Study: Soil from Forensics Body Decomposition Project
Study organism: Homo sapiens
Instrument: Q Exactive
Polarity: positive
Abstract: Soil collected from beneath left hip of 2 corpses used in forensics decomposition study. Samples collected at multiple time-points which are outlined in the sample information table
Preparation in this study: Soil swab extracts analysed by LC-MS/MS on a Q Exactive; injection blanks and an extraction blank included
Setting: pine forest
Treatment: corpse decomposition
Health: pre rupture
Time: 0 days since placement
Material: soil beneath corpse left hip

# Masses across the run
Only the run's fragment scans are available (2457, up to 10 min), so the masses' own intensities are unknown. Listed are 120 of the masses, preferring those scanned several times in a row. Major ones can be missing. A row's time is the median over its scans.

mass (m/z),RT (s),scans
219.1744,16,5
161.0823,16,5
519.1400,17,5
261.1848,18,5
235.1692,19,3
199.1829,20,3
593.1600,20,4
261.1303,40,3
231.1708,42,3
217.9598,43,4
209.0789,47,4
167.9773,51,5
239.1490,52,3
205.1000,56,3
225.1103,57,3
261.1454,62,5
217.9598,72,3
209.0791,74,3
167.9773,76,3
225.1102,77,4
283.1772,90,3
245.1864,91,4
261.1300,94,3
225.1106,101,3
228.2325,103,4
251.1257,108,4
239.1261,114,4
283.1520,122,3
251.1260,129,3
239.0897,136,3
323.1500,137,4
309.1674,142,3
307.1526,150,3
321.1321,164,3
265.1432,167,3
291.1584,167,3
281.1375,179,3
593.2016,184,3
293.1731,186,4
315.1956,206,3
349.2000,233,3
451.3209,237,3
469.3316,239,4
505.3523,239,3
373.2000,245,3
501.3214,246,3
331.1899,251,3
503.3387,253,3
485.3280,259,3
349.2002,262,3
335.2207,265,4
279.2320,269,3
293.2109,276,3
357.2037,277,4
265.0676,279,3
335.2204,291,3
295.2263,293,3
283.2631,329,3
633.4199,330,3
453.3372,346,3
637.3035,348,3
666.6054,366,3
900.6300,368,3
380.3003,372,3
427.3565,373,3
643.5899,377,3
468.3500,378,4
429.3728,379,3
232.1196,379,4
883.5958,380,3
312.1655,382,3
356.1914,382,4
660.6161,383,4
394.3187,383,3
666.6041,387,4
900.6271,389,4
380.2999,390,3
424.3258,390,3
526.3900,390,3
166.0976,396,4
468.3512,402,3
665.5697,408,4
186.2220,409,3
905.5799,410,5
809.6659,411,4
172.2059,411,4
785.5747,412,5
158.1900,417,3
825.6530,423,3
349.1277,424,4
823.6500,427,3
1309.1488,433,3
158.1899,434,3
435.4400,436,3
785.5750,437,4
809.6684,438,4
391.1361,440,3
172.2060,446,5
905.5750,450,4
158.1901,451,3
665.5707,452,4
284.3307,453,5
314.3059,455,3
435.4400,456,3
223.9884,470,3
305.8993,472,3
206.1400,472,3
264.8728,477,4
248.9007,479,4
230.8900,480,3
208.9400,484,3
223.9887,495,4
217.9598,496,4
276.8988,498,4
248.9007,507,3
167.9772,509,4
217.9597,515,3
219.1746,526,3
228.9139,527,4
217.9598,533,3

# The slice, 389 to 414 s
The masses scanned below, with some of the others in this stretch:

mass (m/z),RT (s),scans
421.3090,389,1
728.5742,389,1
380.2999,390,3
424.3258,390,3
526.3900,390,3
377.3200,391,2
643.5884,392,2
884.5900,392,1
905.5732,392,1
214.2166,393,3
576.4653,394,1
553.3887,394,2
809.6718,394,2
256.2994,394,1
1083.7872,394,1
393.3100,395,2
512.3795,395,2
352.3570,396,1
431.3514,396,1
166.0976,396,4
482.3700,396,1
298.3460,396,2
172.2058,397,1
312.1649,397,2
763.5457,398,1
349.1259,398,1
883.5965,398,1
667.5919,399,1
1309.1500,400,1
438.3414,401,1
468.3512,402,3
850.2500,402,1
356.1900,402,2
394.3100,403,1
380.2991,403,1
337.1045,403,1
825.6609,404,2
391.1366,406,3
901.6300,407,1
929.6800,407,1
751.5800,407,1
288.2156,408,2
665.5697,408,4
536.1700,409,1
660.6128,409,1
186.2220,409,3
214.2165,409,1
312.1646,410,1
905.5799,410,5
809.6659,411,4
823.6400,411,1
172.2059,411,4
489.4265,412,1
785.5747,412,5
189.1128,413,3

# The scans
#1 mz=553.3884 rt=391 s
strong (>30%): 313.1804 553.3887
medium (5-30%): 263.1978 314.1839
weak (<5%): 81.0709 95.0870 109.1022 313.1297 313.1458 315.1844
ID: C30H58NaO5S+; most likely C30H58O5S as [M+Na]+. No structure assigned. Confidence 0.71.
Structure candidates for C30H58O5S [M+Na]+, most likely first:
  Didodecyl 3,3'-sulphinylbispropionate, CCCCCCCCCCCCOC(=O)CC[S+]([O-])CCC(=O)OCCCCCCCCCCCC, p=37%
  none of these, p=63%
Peak assignments:
  553.3887 C30H58NaO5S+ precursor
  313.1804 C15H30NaO3S+
  313.1458 C14H26NaO4S+
  263.1978 C15H28NaO2+

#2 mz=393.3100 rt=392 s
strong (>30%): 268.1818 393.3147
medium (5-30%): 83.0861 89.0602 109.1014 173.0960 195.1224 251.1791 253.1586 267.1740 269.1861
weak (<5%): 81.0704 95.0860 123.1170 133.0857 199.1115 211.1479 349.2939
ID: Formula candidates: C21H46O4P+ 0.66. Top candidate: [M+H]+ of C21H45O4P. Assuming C21H46O4P+: fragments: 267.1740 C12H28O4P+, 251.1791 C12H28O3P+, 109.1014 C8H13+, 95.0860 C7H11+, 83.0861 C6H11+, 81.0704 C6H9+. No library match.

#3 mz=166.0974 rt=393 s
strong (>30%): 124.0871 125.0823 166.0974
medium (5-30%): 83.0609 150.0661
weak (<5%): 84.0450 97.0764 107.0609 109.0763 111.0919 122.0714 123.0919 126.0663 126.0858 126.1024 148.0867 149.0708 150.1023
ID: C8H12N3O+; most likely C8H11N3O as [M+H]+. No structure assigned. Confidence 0.88.
Structure candidates for C8H11N3O [M+H]+, most likely first:
  N-(2,5-dimethylpyrimidin-4-yl)acetamide, CC(=O)Nc1nc(C)ncc1C (in silico), p=9%
  CC(=O)Nc1cnc(C)nc1C (in silico), p=4%
  CC(=O)Nc1nc(C)cnc1C (in silico), p=4%
  none of these, p=83%
Peak assignments:
  166.0974 C8H12N3O+ precursor
  150.0661 C7H8N3O+
  124.0871 C6H10N3+
  84.0450 C4H6NO+
  83.0609 C4H7N2+

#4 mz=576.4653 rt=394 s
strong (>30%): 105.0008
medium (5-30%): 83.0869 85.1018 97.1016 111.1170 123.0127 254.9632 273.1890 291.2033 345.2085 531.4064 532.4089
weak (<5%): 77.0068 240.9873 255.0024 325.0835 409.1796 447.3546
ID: Tentative composition C32H66NO5S+. Confidence 0.59.
Peak assignments:
  531.4064 C30H59O5S+
  273.1890 C15H29O2S+
  111.1170 C8H15+
  105.0008 C3H5O2S+
  97.1016 C7H13+
  85.1018 C6H13+

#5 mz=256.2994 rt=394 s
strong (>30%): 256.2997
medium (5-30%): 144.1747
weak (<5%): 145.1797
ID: Composition C17H38N+; not identified further. Confidence 1.00. Class: Organonitrogen compounds.
Peak assignments:
  256.2997 C17H38N+ precursor
  144.1747 C9H22N+

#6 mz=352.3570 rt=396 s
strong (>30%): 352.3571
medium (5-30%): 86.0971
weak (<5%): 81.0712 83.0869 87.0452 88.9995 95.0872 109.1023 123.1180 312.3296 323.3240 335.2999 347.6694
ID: Tentative composition C23H46NO+. A better scan would help confirm this. Confidence 0.84.
Peak assignments:
  352.3571 C23H46NO+ precursor
  123.1180 C9H15+
  109.1023 C8H13+
  86.0971 C5H12N+
  81.0712 C6H9+

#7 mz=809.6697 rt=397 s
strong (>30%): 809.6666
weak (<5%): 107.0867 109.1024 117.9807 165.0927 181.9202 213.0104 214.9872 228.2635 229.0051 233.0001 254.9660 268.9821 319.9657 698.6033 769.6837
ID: Small ions: 109.1024 C8H13+, 107.0867 C8H11+. Formula: undetermined. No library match.

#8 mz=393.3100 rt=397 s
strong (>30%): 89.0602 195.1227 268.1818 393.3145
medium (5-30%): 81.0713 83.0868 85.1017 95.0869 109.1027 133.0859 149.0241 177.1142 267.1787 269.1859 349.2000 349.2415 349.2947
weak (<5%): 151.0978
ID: Small ions: 89.0602 C4H9O2+, 85.1017 C6H13+, 83.0868 C6H11+. Formula: undetermined. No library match.

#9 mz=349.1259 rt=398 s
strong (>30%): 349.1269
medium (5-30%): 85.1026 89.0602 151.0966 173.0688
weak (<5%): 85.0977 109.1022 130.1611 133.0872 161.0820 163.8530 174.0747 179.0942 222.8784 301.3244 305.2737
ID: Small ions: 109.1022 C8H13+, 89.0602 C4H9O2+. Formula: undetermined. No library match.

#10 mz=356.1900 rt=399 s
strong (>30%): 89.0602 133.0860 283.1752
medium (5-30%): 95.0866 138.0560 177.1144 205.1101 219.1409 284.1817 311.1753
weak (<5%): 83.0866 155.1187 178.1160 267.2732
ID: Small ions: 138.0560 C7H8NO2+, 95.0866 C7H11+, 89.0602 C4H9O2+. Formula: undetermined. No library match.

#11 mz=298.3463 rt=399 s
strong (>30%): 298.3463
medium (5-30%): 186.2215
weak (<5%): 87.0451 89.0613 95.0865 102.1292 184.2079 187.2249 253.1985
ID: Composition C20H44N+; not identified further. A better scan would help confirm this. Confidence 0.97.
Peak assignments:
  298.3463 C20H44N+ precursor
  186.2215 C12H28N+

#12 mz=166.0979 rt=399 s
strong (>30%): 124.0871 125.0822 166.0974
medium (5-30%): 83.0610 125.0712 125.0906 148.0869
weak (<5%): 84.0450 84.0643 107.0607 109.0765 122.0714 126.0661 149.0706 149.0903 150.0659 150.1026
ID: C8H12N3O+; most likely C8H11N3O as [M+H]+. No structure assigned. Confidence 0.90.
Structure candidates for C8H11N3O [M+H]+, most likely first:
  N-(2,5-dimethylpyrimidin-4-yl)acetamide, CC(=O)Nc1nc(C)ncc1C (in silico), p=9%
  CC(=O)Nc1cnc(C)nc1C (in silico), p=4%
  CC(=O)Nc1nc(C)cnc1C (in silico), p=4%
  none of these, p=83%
Peak assignments:
  166.0974 C8H12N3O+ precursor
  148.0869 C8H10N3+
  125.0712 C6H9N2O+
  124.0871 C6H10N3+
  83.0610 C4H7N2+

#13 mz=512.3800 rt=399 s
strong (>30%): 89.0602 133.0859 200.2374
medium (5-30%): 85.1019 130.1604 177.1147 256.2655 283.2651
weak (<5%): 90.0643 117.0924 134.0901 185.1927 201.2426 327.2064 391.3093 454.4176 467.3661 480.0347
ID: Small ions: 89.0602 C4H9O2+, 85.1019 C6H13+. Formula: undetermined. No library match.

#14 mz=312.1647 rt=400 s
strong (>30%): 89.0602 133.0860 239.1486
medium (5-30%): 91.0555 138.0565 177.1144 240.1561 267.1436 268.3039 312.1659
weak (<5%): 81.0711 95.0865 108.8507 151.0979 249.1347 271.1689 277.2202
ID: Mass differences fit CH3NO to 267.1436. Formula candidates: C12H26NO8+ 0.75. Assuming C12H26NO8+: assigned product ions: 267.1436 C11H23O7+, 239.1486 C10H23O6+, 91.0555 C7H7+, 89.0602 C4H9O2+. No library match.

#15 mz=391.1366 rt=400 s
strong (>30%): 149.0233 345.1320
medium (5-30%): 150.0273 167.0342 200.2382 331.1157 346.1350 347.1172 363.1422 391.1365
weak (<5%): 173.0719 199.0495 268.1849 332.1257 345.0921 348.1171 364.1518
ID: Mass differences fit CO to 363.1422, CH2O2 to 345.1320, C2H4O2 to 331.1157. Formula candidates: C15H23N2O10+ 0.24. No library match.

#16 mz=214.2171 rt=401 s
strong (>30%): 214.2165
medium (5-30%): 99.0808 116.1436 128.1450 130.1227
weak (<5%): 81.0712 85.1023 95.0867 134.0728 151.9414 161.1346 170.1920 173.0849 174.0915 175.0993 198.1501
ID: Tentative composition C13H28NO+. Confidence 0.66.
Peak assignments:
  214.2165 C13H28NO+ precursor
  130.1227 C7H16NO+
  116.1436 C7H18N+
  99.0808 C6H11O+
  95.0867 C7H11+
  81.0712 C6H9+

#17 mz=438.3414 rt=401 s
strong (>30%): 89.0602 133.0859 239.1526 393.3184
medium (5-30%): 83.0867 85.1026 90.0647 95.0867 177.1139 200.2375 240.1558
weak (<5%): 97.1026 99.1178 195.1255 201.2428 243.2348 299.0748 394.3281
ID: Mass differences fit CH3NO to 393.3184. Small ions: 95.0867 C7H11+, 89.0602 C4H9O2+, 83.0867 C6H11+. Formula candidates: C22H48NO7+ 0.40. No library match.

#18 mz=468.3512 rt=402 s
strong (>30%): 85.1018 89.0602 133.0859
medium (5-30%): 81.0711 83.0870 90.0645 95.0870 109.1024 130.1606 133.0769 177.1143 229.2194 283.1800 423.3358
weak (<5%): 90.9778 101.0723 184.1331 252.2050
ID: Tentative composition C23H50NO8+. A better scan would help confirm this. Confidence 0.64.
Peak assignments:
  184.1331 C10H18NO2+
  177.1143 C11H15NO+•
  109.1024 C8H13+
  89.0602 C4H9O2+
  85.1018 C6H13+
  81.0711 C6H9+

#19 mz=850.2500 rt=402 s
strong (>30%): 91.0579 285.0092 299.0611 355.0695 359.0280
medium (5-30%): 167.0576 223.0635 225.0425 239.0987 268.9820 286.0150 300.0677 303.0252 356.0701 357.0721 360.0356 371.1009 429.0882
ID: Likely siloxane background ion. Confidence 0.95.

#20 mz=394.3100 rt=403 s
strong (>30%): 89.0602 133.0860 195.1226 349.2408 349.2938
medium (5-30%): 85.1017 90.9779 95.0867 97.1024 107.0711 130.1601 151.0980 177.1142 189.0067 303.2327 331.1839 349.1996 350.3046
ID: Small ions: 130.1601 C8H20N+, 97.1024 C7H13+, 95.0867 C7H11+, 89.0602 C4H9O2+, 85.1017 C6H13+. Formula: undetermined. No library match.

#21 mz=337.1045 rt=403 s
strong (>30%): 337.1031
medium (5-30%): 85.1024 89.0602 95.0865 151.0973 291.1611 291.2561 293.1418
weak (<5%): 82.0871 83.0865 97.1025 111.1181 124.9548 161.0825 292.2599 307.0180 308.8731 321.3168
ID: Small ions: 111.1181 C8H15+, 95.0865 C7H11+, 89.0602 C4H9O2+, 85.1024 C6H13+, 83.0865 C6H11+. Formula: undetermined. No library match.

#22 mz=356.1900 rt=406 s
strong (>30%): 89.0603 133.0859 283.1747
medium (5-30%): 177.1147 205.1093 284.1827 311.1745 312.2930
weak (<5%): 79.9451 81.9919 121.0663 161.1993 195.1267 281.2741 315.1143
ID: Small ions: 89.0603 C4H9O2+. Formula candidates: C18H30NO4S+ 0.26. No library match.

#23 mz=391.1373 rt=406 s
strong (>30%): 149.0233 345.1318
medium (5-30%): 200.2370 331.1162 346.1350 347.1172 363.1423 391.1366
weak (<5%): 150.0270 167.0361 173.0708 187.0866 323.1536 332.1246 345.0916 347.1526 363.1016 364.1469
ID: Mass differences fit CO to 363.1423, CH2O2 to 345.1318, C2H4O2 to 331.1162. Formula candidates: C15H23N2O10+ 0.14. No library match.

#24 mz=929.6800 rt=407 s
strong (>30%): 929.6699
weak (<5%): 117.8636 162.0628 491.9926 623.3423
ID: Tentative composition C48H97O16+. Another ion of the same compound would help confirm this.

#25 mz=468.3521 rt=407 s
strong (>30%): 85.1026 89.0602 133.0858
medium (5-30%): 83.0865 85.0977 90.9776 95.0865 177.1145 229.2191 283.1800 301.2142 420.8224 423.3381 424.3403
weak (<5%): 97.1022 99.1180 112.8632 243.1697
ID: Small ions: 95.0865 C7H11+, 89.0602 C4H9O2+, 83.0865 C6H11+. Formula: undetermined. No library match.

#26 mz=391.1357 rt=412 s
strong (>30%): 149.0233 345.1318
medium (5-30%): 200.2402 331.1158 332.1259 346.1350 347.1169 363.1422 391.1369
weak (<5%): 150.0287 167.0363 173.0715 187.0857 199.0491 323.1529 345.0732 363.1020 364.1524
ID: Mass differences fit CO to 363.1422, CH2O2 to 345.1318, C2H4O2 to 331.1158. Formula candidates: C15H23N2O10+ 0.62. Top candidate: [M+H]+ of C15H22N2O10. Assuming C15H23N2O10+: peaks explained: 363.1422 C14H23N2O9+, 345.1318 C14H21N2O8+, 331.1158 C13H19N2O8+, 149.0233 C8H5O3+. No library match.

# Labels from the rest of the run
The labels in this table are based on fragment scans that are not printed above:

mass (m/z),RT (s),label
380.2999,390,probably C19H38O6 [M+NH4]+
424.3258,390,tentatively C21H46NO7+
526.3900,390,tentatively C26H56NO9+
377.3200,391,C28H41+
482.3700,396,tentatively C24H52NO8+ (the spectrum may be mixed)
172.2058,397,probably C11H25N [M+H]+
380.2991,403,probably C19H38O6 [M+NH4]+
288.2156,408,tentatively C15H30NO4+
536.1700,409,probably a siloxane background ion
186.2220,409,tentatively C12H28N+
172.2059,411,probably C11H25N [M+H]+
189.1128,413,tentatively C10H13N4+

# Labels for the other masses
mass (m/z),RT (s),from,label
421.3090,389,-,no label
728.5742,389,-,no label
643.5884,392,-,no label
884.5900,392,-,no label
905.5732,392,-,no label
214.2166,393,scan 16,tentatively C13H28NO+
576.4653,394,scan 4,tentatively C32H66NO5S+
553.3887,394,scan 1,probably C30H58O5S [M+Na]+
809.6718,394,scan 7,no label
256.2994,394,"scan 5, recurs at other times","C17H38N+ (perhaps background, or a peak's tail)"
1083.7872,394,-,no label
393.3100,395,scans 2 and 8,no label
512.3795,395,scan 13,no label
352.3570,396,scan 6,tentatively C23H46NO+
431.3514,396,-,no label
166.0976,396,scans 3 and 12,probably C8H11N3O [M+H]+
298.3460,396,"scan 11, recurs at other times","probably C20H44N+ (perhaps background, or a peak's tail)"
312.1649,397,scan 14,no label
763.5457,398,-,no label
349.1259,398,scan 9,no label
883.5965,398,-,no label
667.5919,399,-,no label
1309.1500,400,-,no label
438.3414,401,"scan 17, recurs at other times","no label (perhaps background, or a peak's tail)"
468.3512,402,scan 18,tentatively C23H50NO8+
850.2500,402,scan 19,probably a siloxane background ion
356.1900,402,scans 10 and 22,no label
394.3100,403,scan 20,no label
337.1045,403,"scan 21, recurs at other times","no label (perhaps background, or a peak's tail)"
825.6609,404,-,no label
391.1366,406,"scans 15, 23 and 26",no label
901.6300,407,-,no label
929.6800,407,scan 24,tentatively C48H97O16+
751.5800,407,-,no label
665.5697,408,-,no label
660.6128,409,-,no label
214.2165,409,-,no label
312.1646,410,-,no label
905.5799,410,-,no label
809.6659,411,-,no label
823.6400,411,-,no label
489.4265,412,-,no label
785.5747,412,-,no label